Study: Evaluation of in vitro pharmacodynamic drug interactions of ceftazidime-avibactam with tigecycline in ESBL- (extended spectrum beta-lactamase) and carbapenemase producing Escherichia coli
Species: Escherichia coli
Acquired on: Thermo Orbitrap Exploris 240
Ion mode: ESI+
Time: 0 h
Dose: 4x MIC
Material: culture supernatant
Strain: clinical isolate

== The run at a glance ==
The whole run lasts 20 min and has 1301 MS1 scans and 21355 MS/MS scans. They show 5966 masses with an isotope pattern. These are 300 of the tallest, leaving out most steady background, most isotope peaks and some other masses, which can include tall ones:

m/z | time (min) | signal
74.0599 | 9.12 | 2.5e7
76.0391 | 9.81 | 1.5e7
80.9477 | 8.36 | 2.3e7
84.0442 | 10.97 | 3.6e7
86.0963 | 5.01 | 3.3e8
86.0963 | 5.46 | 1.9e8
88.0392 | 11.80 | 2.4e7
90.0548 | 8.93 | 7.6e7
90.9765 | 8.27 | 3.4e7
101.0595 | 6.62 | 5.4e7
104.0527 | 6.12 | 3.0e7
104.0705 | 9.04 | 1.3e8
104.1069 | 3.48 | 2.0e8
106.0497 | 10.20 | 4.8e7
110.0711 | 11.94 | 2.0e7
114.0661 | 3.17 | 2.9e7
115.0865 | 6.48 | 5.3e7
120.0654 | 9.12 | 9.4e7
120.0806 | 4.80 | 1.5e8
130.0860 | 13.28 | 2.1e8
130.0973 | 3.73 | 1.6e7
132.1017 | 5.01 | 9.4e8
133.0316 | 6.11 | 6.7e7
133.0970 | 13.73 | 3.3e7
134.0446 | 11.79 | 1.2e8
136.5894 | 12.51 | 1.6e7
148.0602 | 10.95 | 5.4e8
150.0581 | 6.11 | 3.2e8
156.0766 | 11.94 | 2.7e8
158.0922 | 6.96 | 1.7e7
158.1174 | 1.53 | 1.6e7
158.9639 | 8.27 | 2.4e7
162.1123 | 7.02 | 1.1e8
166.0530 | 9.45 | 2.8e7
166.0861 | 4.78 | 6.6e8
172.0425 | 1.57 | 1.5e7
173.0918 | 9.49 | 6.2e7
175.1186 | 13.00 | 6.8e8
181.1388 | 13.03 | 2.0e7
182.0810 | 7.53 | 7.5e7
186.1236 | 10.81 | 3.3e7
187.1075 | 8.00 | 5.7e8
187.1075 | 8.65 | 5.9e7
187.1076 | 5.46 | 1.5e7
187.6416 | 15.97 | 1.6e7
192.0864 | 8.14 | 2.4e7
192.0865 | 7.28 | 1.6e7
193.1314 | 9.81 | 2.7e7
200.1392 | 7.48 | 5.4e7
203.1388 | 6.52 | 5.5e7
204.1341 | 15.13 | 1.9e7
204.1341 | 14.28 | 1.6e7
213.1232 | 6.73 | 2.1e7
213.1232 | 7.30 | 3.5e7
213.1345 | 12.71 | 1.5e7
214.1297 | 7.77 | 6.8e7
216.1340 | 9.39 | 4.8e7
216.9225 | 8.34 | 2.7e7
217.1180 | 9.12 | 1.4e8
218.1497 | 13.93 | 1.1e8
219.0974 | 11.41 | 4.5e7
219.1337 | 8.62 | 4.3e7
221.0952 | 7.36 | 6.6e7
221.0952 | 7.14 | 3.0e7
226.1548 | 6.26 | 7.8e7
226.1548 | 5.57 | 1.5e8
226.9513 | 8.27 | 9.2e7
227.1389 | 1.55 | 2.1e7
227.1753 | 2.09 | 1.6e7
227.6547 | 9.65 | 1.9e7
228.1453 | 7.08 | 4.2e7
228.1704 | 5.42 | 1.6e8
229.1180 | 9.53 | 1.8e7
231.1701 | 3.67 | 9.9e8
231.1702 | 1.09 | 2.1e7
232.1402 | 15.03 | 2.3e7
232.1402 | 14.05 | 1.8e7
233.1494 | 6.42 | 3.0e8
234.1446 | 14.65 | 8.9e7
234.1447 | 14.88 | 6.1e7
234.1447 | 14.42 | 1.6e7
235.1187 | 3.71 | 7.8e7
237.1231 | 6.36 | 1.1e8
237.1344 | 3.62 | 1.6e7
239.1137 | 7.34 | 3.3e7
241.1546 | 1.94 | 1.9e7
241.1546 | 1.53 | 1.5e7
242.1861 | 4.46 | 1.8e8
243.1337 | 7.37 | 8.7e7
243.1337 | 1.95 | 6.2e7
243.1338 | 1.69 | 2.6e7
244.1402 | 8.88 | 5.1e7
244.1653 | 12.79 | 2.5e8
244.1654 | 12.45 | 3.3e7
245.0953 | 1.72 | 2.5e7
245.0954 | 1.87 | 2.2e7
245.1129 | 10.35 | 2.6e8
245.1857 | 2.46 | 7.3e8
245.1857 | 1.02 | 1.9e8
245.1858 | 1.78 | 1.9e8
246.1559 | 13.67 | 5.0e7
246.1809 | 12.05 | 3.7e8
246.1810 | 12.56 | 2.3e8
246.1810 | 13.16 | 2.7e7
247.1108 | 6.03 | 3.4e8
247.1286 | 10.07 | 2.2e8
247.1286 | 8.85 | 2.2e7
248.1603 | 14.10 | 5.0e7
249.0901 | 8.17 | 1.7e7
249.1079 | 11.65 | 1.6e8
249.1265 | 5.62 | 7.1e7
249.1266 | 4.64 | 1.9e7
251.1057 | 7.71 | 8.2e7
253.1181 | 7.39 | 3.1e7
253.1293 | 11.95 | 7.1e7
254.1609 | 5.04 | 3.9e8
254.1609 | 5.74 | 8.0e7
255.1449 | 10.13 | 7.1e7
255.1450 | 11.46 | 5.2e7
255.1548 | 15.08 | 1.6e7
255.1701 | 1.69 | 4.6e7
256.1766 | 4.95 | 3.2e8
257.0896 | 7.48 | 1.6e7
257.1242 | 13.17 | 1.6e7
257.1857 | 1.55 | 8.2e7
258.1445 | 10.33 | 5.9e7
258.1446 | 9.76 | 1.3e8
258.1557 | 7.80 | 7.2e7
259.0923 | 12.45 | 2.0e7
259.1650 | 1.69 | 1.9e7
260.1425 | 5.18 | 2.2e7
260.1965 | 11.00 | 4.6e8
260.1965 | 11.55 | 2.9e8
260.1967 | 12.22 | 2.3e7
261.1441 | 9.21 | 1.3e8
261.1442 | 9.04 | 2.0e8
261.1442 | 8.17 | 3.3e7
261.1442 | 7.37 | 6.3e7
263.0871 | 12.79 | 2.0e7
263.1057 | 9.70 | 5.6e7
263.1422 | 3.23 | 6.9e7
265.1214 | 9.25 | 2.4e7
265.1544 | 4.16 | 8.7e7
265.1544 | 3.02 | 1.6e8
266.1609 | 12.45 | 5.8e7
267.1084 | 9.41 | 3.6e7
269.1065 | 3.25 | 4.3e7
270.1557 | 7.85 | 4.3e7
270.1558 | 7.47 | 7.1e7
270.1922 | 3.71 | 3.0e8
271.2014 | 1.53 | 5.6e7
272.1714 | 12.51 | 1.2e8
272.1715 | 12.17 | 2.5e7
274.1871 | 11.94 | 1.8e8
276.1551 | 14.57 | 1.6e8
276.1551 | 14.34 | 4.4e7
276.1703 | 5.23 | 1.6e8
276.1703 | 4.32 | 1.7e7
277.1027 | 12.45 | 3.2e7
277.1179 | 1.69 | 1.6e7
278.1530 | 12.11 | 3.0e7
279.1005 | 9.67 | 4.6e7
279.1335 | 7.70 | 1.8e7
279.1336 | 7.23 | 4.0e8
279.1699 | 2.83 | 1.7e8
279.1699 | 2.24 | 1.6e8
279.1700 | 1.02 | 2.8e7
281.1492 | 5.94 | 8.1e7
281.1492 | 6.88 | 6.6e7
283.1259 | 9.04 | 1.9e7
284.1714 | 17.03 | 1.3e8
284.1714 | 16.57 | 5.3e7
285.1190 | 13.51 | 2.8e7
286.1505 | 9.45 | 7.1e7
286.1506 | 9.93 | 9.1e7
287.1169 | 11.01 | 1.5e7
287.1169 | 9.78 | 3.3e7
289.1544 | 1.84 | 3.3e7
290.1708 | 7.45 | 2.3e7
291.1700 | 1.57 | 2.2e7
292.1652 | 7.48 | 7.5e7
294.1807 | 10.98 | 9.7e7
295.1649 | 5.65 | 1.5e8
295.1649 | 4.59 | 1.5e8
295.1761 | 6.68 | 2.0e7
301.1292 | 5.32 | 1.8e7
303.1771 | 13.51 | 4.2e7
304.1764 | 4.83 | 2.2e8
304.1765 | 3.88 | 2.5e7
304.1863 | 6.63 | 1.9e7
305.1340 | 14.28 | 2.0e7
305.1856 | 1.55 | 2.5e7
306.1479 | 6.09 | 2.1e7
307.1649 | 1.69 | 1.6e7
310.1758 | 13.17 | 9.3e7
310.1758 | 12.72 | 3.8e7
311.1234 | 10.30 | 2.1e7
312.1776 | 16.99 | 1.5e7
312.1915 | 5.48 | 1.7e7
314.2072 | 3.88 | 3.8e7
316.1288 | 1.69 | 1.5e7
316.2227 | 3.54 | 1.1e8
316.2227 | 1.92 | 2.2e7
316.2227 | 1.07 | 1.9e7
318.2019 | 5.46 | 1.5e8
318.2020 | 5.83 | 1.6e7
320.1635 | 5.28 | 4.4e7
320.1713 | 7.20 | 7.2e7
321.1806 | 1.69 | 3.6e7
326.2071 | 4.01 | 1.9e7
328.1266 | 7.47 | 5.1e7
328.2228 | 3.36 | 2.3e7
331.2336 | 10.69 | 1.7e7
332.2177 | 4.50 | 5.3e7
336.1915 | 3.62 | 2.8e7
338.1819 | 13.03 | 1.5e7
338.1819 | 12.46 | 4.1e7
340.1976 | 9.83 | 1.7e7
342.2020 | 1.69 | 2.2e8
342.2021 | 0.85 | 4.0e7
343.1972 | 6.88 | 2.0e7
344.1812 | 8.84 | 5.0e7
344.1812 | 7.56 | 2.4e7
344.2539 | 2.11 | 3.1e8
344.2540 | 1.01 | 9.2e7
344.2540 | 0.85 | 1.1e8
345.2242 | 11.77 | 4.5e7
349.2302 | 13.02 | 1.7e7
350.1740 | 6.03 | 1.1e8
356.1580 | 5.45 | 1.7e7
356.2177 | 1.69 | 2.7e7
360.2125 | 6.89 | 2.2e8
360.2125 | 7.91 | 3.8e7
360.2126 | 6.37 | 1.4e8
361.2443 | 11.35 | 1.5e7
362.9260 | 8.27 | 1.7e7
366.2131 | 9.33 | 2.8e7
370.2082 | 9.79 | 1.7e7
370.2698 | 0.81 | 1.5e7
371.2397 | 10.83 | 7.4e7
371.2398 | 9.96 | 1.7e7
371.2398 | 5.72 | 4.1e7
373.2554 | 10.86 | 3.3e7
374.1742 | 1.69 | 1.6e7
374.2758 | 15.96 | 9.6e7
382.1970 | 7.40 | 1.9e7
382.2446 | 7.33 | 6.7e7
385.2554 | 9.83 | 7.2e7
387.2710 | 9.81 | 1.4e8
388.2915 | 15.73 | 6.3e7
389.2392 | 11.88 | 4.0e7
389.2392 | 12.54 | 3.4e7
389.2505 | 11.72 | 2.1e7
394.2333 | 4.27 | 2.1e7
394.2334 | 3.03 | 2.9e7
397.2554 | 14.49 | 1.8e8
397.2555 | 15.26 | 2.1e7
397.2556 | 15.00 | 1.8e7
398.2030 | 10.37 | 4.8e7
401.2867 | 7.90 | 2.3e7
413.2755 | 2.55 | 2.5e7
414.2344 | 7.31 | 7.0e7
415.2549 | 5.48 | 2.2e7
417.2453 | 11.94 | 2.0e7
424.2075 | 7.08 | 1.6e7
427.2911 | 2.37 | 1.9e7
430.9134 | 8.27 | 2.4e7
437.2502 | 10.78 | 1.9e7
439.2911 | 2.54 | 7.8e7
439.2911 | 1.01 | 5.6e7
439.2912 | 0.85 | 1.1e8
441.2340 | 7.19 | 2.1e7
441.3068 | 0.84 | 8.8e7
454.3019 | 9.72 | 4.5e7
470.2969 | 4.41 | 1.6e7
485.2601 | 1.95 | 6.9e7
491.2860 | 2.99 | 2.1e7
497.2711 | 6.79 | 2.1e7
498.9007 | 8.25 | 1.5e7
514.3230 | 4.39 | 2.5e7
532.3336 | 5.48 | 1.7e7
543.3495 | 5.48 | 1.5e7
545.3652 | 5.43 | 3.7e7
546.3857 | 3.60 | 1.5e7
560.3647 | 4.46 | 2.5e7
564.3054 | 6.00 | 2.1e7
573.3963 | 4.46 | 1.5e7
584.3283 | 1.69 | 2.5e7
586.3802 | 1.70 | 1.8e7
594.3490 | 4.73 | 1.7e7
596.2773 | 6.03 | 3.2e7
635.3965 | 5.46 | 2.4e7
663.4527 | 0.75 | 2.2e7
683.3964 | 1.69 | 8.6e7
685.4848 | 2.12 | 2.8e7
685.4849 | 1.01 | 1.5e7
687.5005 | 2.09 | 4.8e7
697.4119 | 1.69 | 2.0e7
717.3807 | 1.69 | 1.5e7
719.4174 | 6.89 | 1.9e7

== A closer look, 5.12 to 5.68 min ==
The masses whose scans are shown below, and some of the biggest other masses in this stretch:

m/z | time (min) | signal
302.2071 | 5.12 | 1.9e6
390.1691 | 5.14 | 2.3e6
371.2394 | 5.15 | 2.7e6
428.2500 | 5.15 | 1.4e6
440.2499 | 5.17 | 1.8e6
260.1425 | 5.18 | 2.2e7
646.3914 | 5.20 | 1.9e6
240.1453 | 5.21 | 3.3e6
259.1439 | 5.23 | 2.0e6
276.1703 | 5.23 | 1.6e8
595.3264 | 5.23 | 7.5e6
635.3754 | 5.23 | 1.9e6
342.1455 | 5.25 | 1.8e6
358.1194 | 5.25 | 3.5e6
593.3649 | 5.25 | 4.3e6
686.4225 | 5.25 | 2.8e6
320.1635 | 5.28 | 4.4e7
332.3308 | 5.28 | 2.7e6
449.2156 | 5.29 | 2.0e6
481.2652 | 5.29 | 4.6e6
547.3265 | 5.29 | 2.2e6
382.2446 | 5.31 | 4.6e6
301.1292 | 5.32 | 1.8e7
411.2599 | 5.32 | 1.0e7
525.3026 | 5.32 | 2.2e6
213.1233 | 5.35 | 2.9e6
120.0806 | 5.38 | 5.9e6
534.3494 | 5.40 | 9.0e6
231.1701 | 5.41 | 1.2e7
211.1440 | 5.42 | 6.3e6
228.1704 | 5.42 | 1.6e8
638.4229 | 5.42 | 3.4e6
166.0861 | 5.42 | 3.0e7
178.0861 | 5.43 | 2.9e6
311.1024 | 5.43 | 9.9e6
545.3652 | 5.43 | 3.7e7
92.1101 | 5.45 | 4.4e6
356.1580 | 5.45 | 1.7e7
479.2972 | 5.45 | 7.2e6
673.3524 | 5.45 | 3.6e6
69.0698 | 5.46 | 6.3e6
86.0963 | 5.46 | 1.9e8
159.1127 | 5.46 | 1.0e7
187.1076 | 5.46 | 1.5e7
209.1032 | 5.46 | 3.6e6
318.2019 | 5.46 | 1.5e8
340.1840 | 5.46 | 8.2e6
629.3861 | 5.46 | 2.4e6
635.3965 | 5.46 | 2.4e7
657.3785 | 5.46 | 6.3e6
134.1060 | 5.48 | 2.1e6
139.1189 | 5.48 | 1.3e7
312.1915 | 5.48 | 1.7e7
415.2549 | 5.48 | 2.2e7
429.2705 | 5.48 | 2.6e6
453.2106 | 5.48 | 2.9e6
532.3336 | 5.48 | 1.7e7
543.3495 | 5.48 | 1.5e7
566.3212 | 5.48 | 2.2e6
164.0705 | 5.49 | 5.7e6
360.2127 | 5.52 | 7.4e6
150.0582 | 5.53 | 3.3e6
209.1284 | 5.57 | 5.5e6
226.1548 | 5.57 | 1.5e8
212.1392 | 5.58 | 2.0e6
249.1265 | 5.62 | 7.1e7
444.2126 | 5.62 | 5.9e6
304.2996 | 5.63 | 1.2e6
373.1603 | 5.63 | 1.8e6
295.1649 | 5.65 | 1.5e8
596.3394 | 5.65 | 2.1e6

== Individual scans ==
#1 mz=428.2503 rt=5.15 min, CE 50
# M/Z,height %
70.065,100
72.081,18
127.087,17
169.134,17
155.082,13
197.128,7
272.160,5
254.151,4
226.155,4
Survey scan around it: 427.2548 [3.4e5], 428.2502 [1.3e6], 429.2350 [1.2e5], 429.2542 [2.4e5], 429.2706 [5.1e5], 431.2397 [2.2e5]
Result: Likely formula C19H33N5O6 ([M+H]+, ion C19H34N5O6+). Confidence 1.00. Likely class: Polypeptides.
Peak assignments:
- 272.160 = C12H22N3O4+
- 197.128 = C10H17N2O2+
- 169.134 = C9H17N2O+
- 155.082 = C7H11N2O2+
- 127.087 = C6H11N2O+
- 72.081 = C4H10N+
- 70.065 = C4H8N+
Candidates for C19H33N5O6 [M+H]+, with the chance of each:
- CC(C)C(N)C(=O)NCC(=O)N1CCCC1C(=O)NC(C(=O)NCC(=O)O)C(C)C (in silico) 15%
- CC(C)C(N)C(=O)N1CCCC1C(=O)NCC(=O)NC(C(=O)NCC(=O)O)C(C)C 10%
- none of these 75%

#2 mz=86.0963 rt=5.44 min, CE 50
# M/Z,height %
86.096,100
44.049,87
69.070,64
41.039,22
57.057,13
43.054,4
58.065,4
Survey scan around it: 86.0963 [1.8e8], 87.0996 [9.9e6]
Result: Ion formula C5H12N+; adduct and structure open. Confidence 1.00.
Peak assignments:
- 86.096 = C5H12N+ precursor
- 69.070 = C5H9+
- 58.065 = C3H8N+
- 44.049 = C2H6N+
- 43.054 = C3H7+
- 41.039 = C3H5+

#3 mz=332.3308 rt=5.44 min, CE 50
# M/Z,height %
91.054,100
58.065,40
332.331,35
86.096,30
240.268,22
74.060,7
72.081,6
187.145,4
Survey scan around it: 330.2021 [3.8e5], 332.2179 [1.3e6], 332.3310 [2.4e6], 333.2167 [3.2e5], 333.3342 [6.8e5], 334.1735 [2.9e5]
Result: Ion formula C23H42N+; adduct and structure open. Confidence 1.00.
Peak assignments:
- 332.331 = C23H42N+ precursor
- 240.268 = C16H34N+
- 91.054 = C7H7+
- 86.096 = C5H12N+
- 72.081 = C4H10N+
- 58.065 = C3H8N+

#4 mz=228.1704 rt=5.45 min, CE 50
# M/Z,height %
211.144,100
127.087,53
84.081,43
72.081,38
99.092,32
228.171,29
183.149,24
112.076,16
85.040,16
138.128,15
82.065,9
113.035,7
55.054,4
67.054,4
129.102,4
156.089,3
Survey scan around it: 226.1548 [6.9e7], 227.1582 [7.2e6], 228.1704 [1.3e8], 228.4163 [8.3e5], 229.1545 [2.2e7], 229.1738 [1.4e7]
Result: Ion formula C11H22N3O2+; adduct and structure open. Confidence 0.97.
Peak assignments:
- 228.171 = C11H22N3O2+ precursor
- 211.144 = C11H19N2O2+
- 183.149 = C10H19N2O+
- 138.128 = C9H16N+
- 127.087 = C6H11N2O+
- 113.035 = C4H5N2O2+
- 112.076 = C6H10NO+
- 99.092 = C5H11N2+
- 85.040 = C3H5N2O+
- 84.081 = C5H10N+
- 82.065 = C5H8N+
- 72.081 = C4H10N+

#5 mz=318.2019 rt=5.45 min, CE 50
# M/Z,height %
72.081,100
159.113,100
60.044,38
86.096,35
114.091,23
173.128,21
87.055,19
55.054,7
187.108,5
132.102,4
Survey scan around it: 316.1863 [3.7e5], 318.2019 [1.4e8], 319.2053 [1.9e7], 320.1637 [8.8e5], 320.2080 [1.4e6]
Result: Likely formula C14H27N3O5 ([M+H]+, ion C14H28N3O5+). Confidence 0.99. Likely class: Carboxylic acids and derivatives.
Peak assignments:
- 187.108 = C8H15N2O3+
- 173.128 = C8H17N2O2+
- 159.113 = C7H15N2O2+
- 114.091 = C6H12NO+
- 87.055 = C3H7N2O+
- 86.096 = C5H12N+
- 72.081 = C4H10N+
- 60.044 = C2H6NO+
- 55.054 = C4H7+
Candidates for C14H27N3O5 [M+H]+, with the chance of each:
- Ser-Val-Leu, CC(C)CC(NC(=O)C(NC(=O)C(N)CO)C(C)C)C(=O)O 12%
- Ser-Leu-Val, CC(C)CC(NC(=O)C(N)CO)C(=O)NC(C(=O)O)C(C)C 6%
- Ser-Val-Ile, CCC(C)C(NC(=O)C(NC(=O)C(N)CO)C(C)C)C(=O)O 4%
- none of these 78%

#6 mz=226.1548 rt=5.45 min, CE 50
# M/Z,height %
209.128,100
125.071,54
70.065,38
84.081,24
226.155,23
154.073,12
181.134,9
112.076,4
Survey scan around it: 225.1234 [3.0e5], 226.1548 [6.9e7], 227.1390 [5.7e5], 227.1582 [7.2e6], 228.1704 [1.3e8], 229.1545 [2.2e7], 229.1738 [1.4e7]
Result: Ion formula C11H20N3O2+; adduct and structure open. Confidence 0.99. Likely class: Carboxylic acids and derivatives.
Peak assignments:
- 226.155 = C11H20N3O2+ precursor
- 209.128 = C11H17N2O2+
- 181.134 = C10H17N2O+
- 154.073 = C7H10N2O2+•
- 125.071 = C6H9N2O+
- 84.081 = C5H10N+
- 70.065 = C4H8N+

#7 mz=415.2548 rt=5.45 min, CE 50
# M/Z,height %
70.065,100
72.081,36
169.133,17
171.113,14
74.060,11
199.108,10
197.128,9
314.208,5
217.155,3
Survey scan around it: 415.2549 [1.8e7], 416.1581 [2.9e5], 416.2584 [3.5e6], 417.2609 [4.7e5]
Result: Likely formula C19H34N4O6 ([M+H]+, ion C19H35N4O6+). Confidence 1.00.
Peak assignments:
- 314.208 = C15H28N3O4+
- 199.108 = C9H15N2O3+
- 197.128 = C10H17N2O2+
- 171.113 = C8H15N2O2+
- 169.133 = C9H17N2O+
- 74.060 = C3H8NO+
- 72.081 = C4H10N+
- 70.065 = C4H8N+
Candidates for C19H34N4O6 [M+H]+, with the chance of each:
- CC(C)C(NC(=O)C(NC(=O)C1CCCN1C(=O)C(N)C(C)O)C(C)C)C(=O)O (in silico) 21%
- none of these 79%

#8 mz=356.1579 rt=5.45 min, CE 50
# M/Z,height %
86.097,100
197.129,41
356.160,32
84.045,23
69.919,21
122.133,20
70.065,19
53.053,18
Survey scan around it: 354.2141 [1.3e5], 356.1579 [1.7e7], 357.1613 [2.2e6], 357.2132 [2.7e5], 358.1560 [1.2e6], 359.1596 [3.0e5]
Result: Comes out with scan 5, and the two masses fit one molecule, C14H27N3O5, as [M+H]+ there and [M+K]+ here. That would make the ion C14H27KN3O5+.
Peak assignments:
- 356.160 = C14H27KN3O5+ precursor
- 86.097 = C5H12N+
- 84.045 = C4H6NO+
- 70.065 = C4H8N+

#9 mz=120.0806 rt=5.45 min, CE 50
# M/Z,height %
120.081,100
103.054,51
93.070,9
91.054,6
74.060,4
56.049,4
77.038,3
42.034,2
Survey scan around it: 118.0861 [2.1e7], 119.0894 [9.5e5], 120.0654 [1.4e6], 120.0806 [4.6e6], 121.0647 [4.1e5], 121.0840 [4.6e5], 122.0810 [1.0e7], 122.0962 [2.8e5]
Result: Ion formula C8H10N+; adduct and structure open. May be an in-source fragment. Confidence 1.00.
Peak assignments:
- 120.081 = C8H10N+ precursor
- 103.054 = C8H7+
- 93.070 = C7H9+
- 91.054 = C7H7+
- 77.038 = C6H5+
- 56.049 = C3H6N+

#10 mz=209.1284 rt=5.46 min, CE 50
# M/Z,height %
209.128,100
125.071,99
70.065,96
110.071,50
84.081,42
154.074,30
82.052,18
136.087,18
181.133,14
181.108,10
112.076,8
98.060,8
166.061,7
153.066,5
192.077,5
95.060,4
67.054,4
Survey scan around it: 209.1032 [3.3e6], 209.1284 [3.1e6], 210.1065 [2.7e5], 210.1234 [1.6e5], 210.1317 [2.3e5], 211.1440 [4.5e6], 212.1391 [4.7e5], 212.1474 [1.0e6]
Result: Comes out with scan 6, which has this ion among its fragments, so it may be a piece formed before the scan. Without that clue: Ion formula C11H17N2O2+; adduct and structure open. May be an in-source fragment. Confidence 0.99.
Peak assignments:
- 209.128 = C11H17N2O2+ precursor
- 181.133 = C10H17N2O+
- 154.074 = C7H10N2O2+•
- 153.066 = C7H9N2O2+
- 125.071 = C6H9N2O+
- 98.060 = C5H8NO+
- 95.060 = C5H7N2+
- 84.081 = C5H10N+
- 70.065 = C4H8N+
- 67.054 = C5H7+

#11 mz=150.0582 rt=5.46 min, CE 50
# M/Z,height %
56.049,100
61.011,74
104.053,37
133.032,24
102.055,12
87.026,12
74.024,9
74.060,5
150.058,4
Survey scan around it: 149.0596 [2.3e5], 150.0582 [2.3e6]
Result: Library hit: Methionine; C5H11NO2S; [M+H]+; CSCCC(N)C(=O)O.
Peak assignments:
- 150.058 = C5H12NO2S+ precursor
- 133.032 = C5H9O2S+
- 104.053 = C4H10NS+
- 102.055 = C4H8NO2+
- 87.026 = C4H7S+
- 74.060 = C3H8NO+
- 74.024 = C2H4NO2+
- 61.011 = C2H5S+
- 56.049 = C3H6N+

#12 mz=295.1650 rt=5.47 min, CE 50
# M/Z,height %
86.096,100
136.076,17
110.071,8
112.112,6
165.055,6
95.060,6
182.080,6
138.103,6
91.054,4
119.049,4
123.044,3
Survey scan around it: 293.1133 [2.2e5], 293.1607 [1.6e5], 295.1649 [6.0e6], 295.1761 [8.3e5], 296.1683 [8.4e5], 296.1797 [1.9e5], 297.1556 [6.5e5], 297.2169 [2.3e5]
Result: [M+H]+ of C15H22N2O4: H-Leu-Tyr-OH, CC(C)CC(N)C(=O)NC(Cc1ccc(O)cc1)C(=O)O, or an isomer much like it. Confidence 0.90. Likely class: Carboxylic acids and derivatives.
Peak assignments:
- 165.055 = C9H9O3+
- 136.076 = C8H10NO+
- 112.112 = C7H14N+
- 95.060 = C5H7N2+
- 91.054 = C7H7+
- 86.096 = C5H12N+
Candidates for C15H22N2O4 [M+H]+, with the chance of each:
- H-Leu-Tyr-OH, CC(C)CC(N)C(=O)NC(Cc1ccc(O)cc1)C(=O)O 29%
- Ile-Tyr, CCC(C)C(N)C(=O)NC(Cc1ccc(O)cc1)C(=O)O 14%
- none of these 57%

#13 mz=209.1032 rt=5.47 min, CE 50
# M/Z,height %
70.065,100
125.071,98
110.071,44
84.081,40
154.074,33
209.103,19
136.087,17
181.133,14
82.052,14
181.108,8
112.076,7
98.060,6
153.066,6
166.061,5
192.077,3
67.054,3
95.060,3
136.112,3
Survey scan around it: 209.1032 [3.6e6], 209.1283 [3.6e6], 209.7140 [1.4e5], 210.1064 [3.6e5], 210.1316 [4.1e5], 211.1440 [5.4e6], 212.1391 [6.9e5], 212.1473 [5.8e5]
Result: Ion formula C9H13N4O2+; adduct and structure open. Confidence 0.99. Likely class: Carboxylic acids and derivatives.
Peak assignments:
- 209.103 = C9H13N4O2+ precursor
- 181.108 = C8H13N4O+
- 166.061 = C7H8N3O2+
- 154.074 = C7H10N2O2+•
- 153.066 = C7H9N2O2+
- 136.087 = C7H10N3+
- 125.071 = C6H9N2O+
- 110.071 = C5H8N3+
- 98.060 = C5H8NO+
- 84.081 = C5H10N+
- 70.065 = C4H8N+

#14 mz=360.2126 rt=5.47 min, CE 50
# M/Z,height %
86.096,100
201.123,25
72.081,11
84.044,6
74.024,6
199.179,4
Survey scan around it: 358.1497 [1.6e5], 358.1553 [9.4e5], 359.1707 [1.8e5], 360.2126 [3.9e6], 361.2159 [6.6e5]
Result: Likely formula C16H29N3O6 ([M+H]+, ion C16H30N3O6+). Confidence 1.00.
Peak assignments:
- 201.123 = C9H17N2O3+
- 199.179 = C11H23N2O+
- 86.096 = C5H12N+
- 84.044 = C4H6NO+
- 74.024 = C2H4NO2+
- 72.081 = C4H10N+

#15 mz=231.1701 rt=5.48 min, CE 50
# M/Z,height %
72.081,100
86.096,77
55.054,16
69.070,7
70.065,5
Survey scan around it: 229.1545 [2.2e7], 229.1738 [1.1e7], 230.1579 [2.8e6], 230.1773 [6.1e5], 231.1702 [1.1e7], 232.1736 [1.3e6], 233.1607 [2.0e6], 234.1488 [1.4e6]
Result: [M+H]+ of ValylIsoleucine (C11H22N2O3); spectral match. CCC(C)C(NC(=O)C(N)C(C)C)C(=O)O Regioisomers cannot be ruled out by MS2.
Peak assignments:
- 86.096 = C5H12N+
- 72.081 = C4H10N+
- 70.065 = C4H8N+
- 55.054 = C4H7+

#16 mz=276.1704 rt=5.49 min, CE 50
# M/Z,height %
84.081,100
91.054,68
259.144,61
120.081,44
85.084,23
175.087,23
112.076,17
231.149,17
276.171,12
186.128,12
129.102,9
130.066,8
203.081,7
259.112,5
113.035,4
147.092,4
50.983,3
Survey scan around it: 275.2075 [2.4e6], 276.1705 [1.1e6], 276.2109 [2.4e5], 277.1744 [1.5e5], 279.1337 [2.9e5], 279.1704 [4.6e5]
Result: Likely formula C15H21N3O2 ([M+H]+, ion C15H22N3O2+). Confidence 0.96.
Peak assignments:
- 276.171 = C15H22N3O2+ precursor
- 259.144 = C15H19N2O2+
- 231.149 = C14H19N2O+
- 203.081 = C11H11N2O2+
- 186.128 = C13H16N+
- 175.087 = C10H11N2O+
- 147.092 = C9H11N2+
- 130.066 = C9H8N+
- 129.102 = C6H13N2O+
- 120.081 = C8H10N+
- 113.035 = C4H5N2O2+
- 112.076 = C6H10NO+
- 91.054 = C7H7+
- 84.081 = C5H10N+
Candidates for C15H21N3O2 [M+H]+, with the chance of each:
- 3-(4-aminobutyl)-6-benzylpiperazine-2,5-dione, NCCCCC1NC(=O)C(Cc2ccccc2)NC1=O 17%
- CC(C)(N)CC1NC(=O)C(Cc2ccccc2)NC1=O (in silico) 5%
- none of these 78%

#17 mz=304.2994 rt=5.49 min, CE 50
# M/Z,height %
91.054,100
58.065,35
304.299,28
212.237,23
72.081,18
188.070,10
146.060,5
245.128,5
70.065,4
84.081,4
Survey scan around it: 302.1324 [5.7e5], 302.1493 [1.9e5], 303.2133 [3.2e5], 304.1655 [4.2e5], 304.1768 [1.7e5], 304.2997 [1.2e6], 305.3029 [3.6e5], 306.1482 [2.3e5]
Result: [M]+ of C21H38N: Benzododecinium, CCCCCCCCCCCC[N+](C)(C)Cc1ccccc1, or an isomer much like it. Confidence 0.94.
Peak assignments:
- 304.299 = C21H38N+ precursor
- 212.237 = C14H30N+
- 91.054 = C7H7+
- 72.081 = C4H10N+
- 70.065 = C4H8N+
- 58.065 = C3H8N+

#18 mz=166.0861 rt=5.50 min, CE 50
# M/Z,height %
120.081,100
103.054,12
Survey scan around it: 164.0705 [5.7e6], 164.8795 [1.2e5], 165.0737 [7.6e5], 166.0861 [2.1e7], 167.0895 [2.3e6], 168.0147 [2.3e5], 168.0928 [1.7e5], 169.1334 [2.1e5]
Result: [M+H]+, C9H11NO2, NC(Cc1ccccc1)C(=O)O, Phenylalanine [level 2].
Peak assignments:
- 120.081 = C8H10N+
- 103.054 = C8H7+

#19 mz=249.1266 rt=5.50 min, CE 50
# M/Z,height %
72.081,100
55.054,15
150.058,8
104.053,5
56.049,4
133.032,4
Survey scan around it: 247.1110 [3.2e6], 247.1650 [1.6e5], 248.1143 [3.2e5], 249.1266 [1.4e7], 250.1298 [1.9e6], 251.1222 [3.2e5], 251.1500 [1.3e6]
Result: Level 2: C10H20N2O3S | [M+H]+ | NC(C(=O)NC(CCSC)C(=O)O)C(C)C.
Peak assignments:
- 150.058 = C5H12NO2S+
- 133.032 = C5H9O2S+
- 104.053 = C4H10NS+
- 72.081 = C4H10N+ valine immonium
- 56.049 = C3H6N+
- 55.054 = C4H7+

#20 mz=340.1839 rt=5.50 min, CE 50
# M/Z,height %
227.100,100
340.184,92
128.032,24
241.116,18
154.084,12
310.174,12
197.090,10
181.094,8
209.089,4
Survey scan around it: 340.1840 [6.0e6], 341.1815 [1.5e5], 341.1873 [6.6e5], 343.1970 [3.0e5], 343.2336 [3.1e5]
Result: Comes out with scan 5, and the two masses fit one molecule, C14H27N3O5, as [M+H]+ there and [M+Na]+ here. That would make the ion C14H27N3NaO5+.
Peak assignments:
- 340.184 = C14H27N3NaO5+ precursor
- 310.174 = C13H25N3NaO4+
- 241.116 = C9H18N2NaO4+
- 227.100 = C8H16N2NaO4+
- 209.089 = C8H14N2NaO3+
- 197.090 = C7H14N2NaO3+
- 181.094 = C7H14N2NaO2+
- 154.084 = C6H13NNaO2+
- 128.032 = C3H7NNaO3+
Candidates for C14H27N3O5 [M+Na]+, with the chance of each:
- Val-Ser-Leu, CC(C)CC(NC(=O)C(CO)NC(=O)C(N)C(C)C)C(=O)O 13%
- Val-Ser-Ile, CCC(C)C(NC(=O)C(CO)NC(=O)C(N)C(C)C)C(=O)O 5%
- Ser-Val-Leu, CC(C)CC(NC(=O)C(NC(=O)C(N)CO)C(C)C)C(=O)O 4%
- none of these 78%

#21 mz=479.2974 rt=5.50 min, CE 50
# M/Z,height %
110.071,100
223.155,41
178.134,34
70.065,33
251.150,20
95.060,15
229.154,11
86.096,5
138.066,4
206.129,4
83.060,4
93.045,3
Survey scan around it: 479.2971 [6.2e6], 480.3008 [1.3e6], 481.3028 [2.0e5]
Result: Ion formula C23H39N6O5+; adduct and structure open. Confidence 1.00.
Peak assignments:
- 251.150 = C12H19N4O2+
- 229.154 = C11H21N2O3+
- 223.155 = C11H19N4O+
- 178.134 = C10H16N3+
- 138.066 = C6H8N3O+
- 110.071 = C5H8N3+
- 95.060 = C5H7N2+
- 86.096 = C5H12N+
- 70.065 = C4H8N+

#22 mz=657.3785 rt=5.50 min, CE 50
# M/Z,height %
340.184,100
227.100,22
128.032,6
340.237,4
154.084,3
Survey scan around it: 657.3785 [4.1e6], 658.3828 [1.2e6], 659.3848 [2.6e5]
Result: Elutes with scan 5, and the two masses fit one molecule, C14H27N3O5, as [M+H]+ there and [2M+Na]+ here. The ion is then C28H54N6NaO10+.
Peak assignments:
- 340.184 = C14H27N3NaO5+
- 227.100 = C8H16N2NaO4+
- 128.032 = C3H7NNaO3+

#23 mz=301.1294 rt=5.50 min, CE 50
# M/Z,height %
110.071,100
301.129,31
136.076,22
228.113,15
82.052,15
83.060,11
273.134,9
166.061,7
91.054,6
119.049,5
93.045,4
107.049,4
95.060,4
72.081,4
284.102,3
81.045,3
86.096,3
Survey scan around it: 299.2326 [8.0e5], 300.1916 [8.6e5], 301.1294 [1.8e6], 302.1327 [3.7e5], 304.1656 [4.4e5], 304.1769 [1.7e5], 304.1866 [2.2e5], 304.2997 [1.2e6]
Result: Likely formula C15H16N4O3 ([M+H]+, ion C15H17N4O3+). Confidence 0.93. Likely class: Carboxylic acids and derivatives.
Peak assignments:
- 301.129 = C15H17N4O3+ precursor
- 273.134 = C14H17N4O2+
- 228.113 = C13H14N3O+
- 166.061 = C7H8N3O2+
- 136.076 = C8H10NO+
- 119.049 = C8H7O+
- 110.071 = C5H8N3+
- 107.049 = C7H7O+
- 95.060 = C5H7N2+
- 93.045 = C5H5N2+
- 91.054 = C7H7+
- 83.060 = C4H7N2+
- 72.081 = C4H10N+
Candidates, with the chance of each:
- O=C1NC(Cc2cnc[nH]2)C(=O)NC1Cc1ccc(O)cc1 as [M+H]+ (in silico) 19%
- YH dipeptide, NC(Cc1ccc(O)cc1)C(=O)NC(Cc1cnc[nH]1)C(=O)O as [M+H-H2O]+ 5%
- none of these 76%

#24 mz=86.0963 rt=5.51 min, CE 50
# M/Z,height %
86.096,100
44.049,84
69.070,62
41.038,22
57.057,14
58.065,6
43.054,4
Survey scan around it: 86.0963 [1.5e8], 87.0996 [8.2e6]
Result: Comes out with scan 5, which has this ion among its fragments, so it may be a piece broken off in the ion source. Without that clue: Ion formula C5H12N+; adduct and structure open. Confidence 1.00.
Peak assignments:
- 86.096 = C5H12N+ precursor
- 69.070 = C5H9+
- 58.065 = C3H8N+
- 44.049 = C2H6N+
- 43.054 = C3H7+
- 41.038 = C3H5+

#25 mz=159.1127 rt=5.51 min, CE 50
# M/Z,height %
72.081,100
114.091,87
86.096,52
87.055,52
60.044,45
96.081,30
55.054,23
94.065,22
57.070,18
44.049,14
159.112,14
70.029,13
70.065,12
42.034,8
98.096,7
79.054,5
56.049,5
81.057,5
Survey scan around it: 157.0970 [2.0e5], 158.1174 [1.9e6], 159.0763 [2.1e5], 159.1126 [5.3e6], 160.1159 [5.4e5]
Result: Elutes with scan 5, which has this ion among its fragments, so it may be a piece broken off in the ion source. Going by this scan only: Ion formula C7H15N2O2+; adduct and structure open. Confidence 1.00.
Peak assignments:
- 159.112 = C7H15N2O2+ precursor
- 114.091 = C6H12NO+
- 98.096 = C6H12N+
- 96.081 = C6H10N+
- 94.065 = C6H8N+
- 87.055 = C3H7N2O+
- 86.096 = C5H12N+
- 79.054 = C6H7+
- 72.081 = C4H10N+
- 70.065 = C4H8N+
- 70.029 = C3H4NO+
- 60.044 = C2H6NO+
- 57.070 = C4H9+
- 56.049 = C3H6N+
- 55.054 = C4H7+
- 44.049 = C2H6N+
- 42.034 = C2H4N+

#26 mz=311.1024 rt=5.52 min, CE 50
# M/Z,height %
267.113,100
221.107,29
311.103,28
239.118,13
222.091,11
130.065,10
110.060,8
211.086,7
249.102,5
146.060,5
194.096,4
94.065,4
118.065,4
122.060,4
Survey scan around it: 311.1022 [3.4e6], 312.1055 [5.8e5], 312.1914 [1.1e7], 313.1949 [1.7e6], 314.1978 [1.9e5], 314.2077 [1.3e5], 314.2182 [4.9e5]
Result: Likely formula C17H14N2O4 ([M+H]+, ion C17H15N2O4+). Confidence 0.73.
Peak assignments:
- 311.103 = C17H15N2O4+ precursor
- 267.113 = C16H15N2O2+
- 249.102 = C16H13N2O+
- 239.118 = C15H15N2O+
- 222.091 = C15H12NO+
- 221.107 = C15H13N2+
- 211.086 = C13H11N2O+
- 194.096 = C14H12N+
- 146.060 = C9H8NO+
- 130.065 = C9H8N+
- 110.060 = C6H8NO+

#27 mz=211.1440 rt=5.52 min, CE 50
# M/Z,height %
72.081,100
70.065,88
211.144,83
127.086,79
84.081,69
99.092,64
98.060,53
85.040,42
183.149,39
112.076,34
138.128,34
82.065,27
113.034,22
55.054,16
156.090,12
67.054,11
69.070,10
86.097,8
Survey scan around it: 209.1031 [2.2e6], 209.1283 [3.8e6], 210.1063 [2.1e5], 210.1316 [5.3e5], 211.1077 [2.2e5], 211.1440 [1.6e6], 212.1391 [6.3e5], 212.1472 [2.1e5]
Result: Ion formula C11H19N2O2+; adduct and structure open. Confidence 1.00.
Peak assignments:
- 211.144 = C11H19N2O2+ precursor
- 183.149 = C10H19N2O+
- 138.128 = C9H16N+
- 127.086 = C6H11N2O+
- 113.034 = C4H5N2O2+
- 112.076 = C6H10NO+
- 99.092 = C5H11N2+
- 98.060 = C5H8NO+
- 86.097 = C5H12N+
- 85.040 = C3H5N2O+
- 84.081 = C5H10N+
- 82.065 = C5H8N+
- 72.081 = C4H10N+
- 70.065 = C4H8N+
- 69.070 = C5H9+
- 67.054 = C5H7+
- 55.054 = C4H7+

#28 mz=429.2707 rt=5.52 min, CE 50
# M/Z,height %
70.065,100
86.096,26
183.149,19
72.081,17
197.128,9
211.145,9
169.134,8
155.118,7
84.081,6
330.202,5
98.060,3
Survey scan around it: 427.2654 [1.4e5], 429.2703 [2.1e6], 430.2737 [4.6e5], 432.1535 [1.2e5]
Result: Likely formula C20H36N4O6 ([M+H]+, ion C20H37N4O6+). Confidence 0.99.
Peak assignments:
- 330.202 = C15H28N3O5+
- 211.145 = C11H19N2O2+
- 197.128 = C10H17N2O2+
- 183.149 = C10H19N2O+
- 169.134 = C9H17N2O+
- 155.118 = C8H15N2O+
- 86.096 = C5H12N+
- 84.081 = C5H10N+
- 72.081 = C4H10N+
- 70.065 = C4H8N+
Candidates for C20H36N4O6 [M+H]+, with the chance of each:
- CCC(C)C(NC(=O)C1CCCN1C(=O)C(N)C(C)C)C(=O)NC(C(=O)O)C(C)O (in silico) 8%
- CC(C)CC(NC(=O)C1CCCN1C(=O)C(N)C(C)C)C(=O)NC(C(=O)O)C(C)O (in silico) 4%
- none of these 88%

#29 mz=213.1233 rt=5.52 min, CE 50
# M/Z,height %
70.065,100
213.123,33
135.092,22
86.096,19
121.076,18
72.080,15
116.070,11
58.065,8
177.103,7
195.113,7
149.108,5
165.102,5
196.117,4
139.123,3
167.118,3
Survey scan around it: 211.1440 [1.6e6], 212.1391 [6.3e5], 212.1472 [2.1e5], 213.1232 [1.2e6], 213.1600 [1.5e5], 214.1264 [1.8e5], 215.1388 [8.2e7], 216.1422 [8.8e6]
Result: Ion formula C10H17N2O3+; adduct and structure open. May be an in-source fragment. Confidence 1.00.
Peak assignments:
- 213.123 = C10H17N2O3+ precursor
- 195.113 = C10H15N2O2+
- 177.103 = C10H13N2O+
- 165.102 = C9H13N2O+
- 149.108 = C9H13N2+
- 135.092 = C8H11N2+
- 121.076 = C7H9N2+
- 116.070 = C5H10NO2+
- 86.096 = C5H12N+
- 72.080 = C4H10N+
- 70.065 = C4H8N+
- 58.065 = C3H8N+

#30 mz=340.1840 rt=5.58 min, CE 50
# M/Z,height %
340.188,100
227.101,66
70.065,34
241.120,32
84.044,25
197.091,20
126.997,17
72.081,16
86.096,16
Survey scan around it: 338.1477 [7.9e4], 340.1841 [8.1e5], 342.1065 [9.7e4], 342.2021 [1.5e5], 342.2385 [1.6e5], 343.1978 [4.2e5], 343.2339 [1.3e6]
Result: Appears at about the same time as scan 5, and together they fit one molecule, C14H27N3O5, as [M+H]+ there and [M+Na]+ here. Without that clue: Fragments with one fitting formula: 86.096 C5H12N+, 84.044 C4H6NO+, 72.081 C4H10N+, 70.065 C4H8N+. Often a marker: 86.096 (leucine or isoleucine immonium), 84.044 (glutamate or glutamine fragment), 70.065 (proline immonium); isomers are possible. Tentative formulas, best first: C14H27N3NaO5+, score 0.11. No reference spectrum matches.

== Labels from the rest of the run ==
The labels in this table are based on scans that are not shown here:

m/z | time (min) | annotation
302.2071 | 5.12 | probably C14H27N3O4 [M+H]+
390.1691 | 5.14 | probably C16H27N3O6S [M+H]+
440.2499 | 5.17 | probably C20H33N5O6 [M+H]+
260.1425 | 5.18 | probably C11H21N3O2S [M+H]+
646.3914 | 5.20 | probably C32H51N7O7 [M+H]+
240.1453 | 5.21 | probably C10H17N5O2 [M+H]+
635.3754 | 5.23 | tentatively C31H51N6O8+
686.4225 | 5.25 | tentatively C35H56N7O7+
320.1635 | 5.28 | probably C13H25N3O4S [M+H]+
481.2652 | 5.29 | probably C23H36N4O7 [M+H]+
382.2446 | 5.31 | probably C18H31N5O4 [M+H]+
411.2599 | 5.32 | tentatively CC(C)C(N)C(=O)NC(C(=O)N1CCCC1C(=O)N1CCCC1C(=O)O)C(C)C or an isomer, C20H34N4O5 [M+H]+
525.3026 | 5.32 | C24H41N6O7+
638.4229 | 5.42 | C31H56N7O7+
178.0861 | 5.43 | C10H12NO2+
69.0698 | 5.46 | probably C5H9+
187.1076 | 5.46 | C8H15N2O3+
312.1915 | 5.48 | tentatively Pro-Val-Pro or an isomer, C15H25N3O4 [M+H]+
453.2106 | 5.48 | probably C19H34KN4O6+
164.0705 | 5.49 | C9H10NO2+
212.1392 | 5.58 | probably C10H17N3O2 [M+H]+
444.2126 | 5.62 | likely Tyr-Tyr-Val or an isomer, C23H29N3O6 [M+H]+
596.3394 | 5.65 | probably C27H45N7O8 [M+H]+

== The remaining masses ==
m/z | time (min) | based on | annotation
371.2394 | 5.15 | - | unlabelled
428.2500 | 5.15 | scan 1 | probably C19H33N5O6 [M+H]+
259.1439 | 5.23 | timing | probably [M+H-NH3]+ of the molecule that gives 276.1703 (C15H21N3O2)
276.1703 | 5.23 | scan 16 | probably C15H21N3O2 [M+H]+
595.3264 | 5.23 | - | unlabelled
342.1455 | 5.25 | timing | probably [M+Na]+ of the molecule that gives 320.1635 (C13H25N3O4S)
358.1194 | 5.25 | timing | probably [M+K]+ of the molecule that gives 320.1635 (C13H25N3O4S)
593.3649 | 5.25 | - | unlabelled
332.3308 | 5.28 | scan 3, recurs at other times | C23H42N+ (perhaps background, or a peak's tail)
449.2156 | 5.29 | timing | probably [M+K]+ of the molecule that gives 411.2599 (C20H34N4O5)
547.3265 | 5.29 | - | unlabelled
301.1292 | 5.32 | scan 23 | probably C15H16N4O3 [M+H]+
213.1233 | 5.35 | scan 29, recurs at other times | C10H17N2O3+ (perhaps background, or a peak's tail)
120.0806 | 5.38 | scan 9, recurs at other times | C8H10N+ (perhaps background, or a peak's tail)
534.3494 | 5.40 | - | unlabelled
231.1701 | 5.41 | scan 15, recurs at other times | putatively ValylIsoleucine or an isomer, C11H22N2O3 [M+H]+ (perhaps background, or a peak's tail)
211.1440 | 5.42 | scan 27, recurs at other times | C11H19N2O2+ (perhaps background, or a peak's tail)
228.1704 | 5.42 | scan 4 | C11H22N3O2+
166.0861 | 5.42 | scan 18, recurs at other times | putatively Phenylalanine, C9H11NO2 [M+H]+ (perhaps background, or a peak's tail)
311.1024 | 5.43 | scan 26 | probably C17H14N2O4 [M+H]+
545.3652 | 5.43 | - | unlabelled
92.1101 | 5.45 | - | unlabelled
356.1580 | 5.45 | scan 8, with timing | probably [M+K]+ of the molecule that gives 318.2019 (C14H27N3O5)
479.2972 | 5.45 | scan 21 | C23H39N6O5+
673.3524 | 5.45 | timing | probably [2M+K]+ of the molecule that gives 318.2019 (C14H27N3O5)
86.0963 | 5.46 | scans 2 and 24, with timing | C5H12N+, probably an in-source fragment of the molecule that gives 318.2019 (C14H27N3O5)
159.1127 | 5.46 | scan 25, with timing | C7H15N2O2+, probably an in-source fragment of the molecule that gives 318.2019 (C14H27N3O5)
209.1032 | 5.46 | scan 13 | C9H13N4O2+
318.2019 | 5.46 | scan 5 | probably C14H27N3O5 [M+H]+
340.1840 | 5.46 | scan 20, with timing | probably [M+Na]+ of the molecule that gives 318.2019 (C14H27N3O5)
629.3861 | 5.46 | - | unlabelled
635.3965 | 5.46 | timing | probably [2M+H]+ of the molecule that gives 318.2019 (C14H27N3O5)
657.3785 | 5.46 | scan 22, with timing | probably [2M+Na]+ of the molecule that gives 318.2019 (C14H27N3O5)
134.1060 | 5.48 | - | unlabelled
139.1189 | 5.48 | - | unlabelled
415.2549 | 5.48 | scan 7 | probably C19H34N4O6 [M+H]+
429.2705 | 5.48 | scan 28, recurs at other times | probably C20H36N4O6 [M+H]+ (perhaps background, or a peak's tail)
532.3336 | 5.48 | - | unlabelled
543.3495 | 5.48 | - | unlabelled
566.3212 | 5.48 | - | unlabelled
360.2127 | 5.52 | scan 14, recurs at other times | probably C16H29N3O6 [M+H]+ (perhaps background, or a peak's tail)
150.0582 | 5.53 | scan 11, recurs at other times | putatively Methionine, C5H11NO2S [M+H]+ (perhaps background, or a peak's tail)
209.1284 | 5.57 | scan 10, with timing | C11H17N2O2+, probably an in-source fragment of the molecule that gives 226.1548 (C11H20N3O2+)
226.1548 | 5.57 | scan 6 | C11H20N3O2+
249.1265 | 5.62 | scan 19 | putatively CSCCC(NC(=O)C(N)C(C)C)C(=O)O, C10H20N2O3S [M+H]+
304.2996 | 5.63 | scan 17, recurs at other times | Benzododecinium or an isomer, C21H38N [M]+, usually a lab contaminant (perhaps background, or a peak's tail)
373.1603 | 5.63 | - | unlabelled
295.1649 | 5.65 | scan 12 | H-Leu-Tyr-OH or an isomer, C15H22N2O4 [M+H]+

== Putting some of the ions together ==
- At 5.23 min, 2 masses probably come from one molecule, C15H21N3O2: 276.1703 [M+H]+ and 259.1439 [M+H-NH3]+.
- At 5.28 min, 3 masses probably come from one molecule, C13H25N3O4S: 320.1635 [M+H]+, 342.1455 [M+Na]+ and 358.1194 [M+K]+.
- At 5.32 min, 2 masses probably come from one molecule, tentatively CC(C)C(N)C(=O)NC(C(=O)N1CCCC1C(=O)N1CCCC1C(=O)O)C(C)C or an isomer (C20H34N4O5): 411.2599 [M+H]+ and 449.2156 [M+K]+.
- At 5.46 min, 8 masses probably come from one molecule, C14H27N3O5: 318.2019 [M+H]+, 340.1840 [M+Na]+, 356.1580 [M+K]+, 635.3965 [2M+H]+, 657.3785 [2M+Na]+, 673.3524 [2M+K]+, 86.0963 fragment and 159.1127 fragment.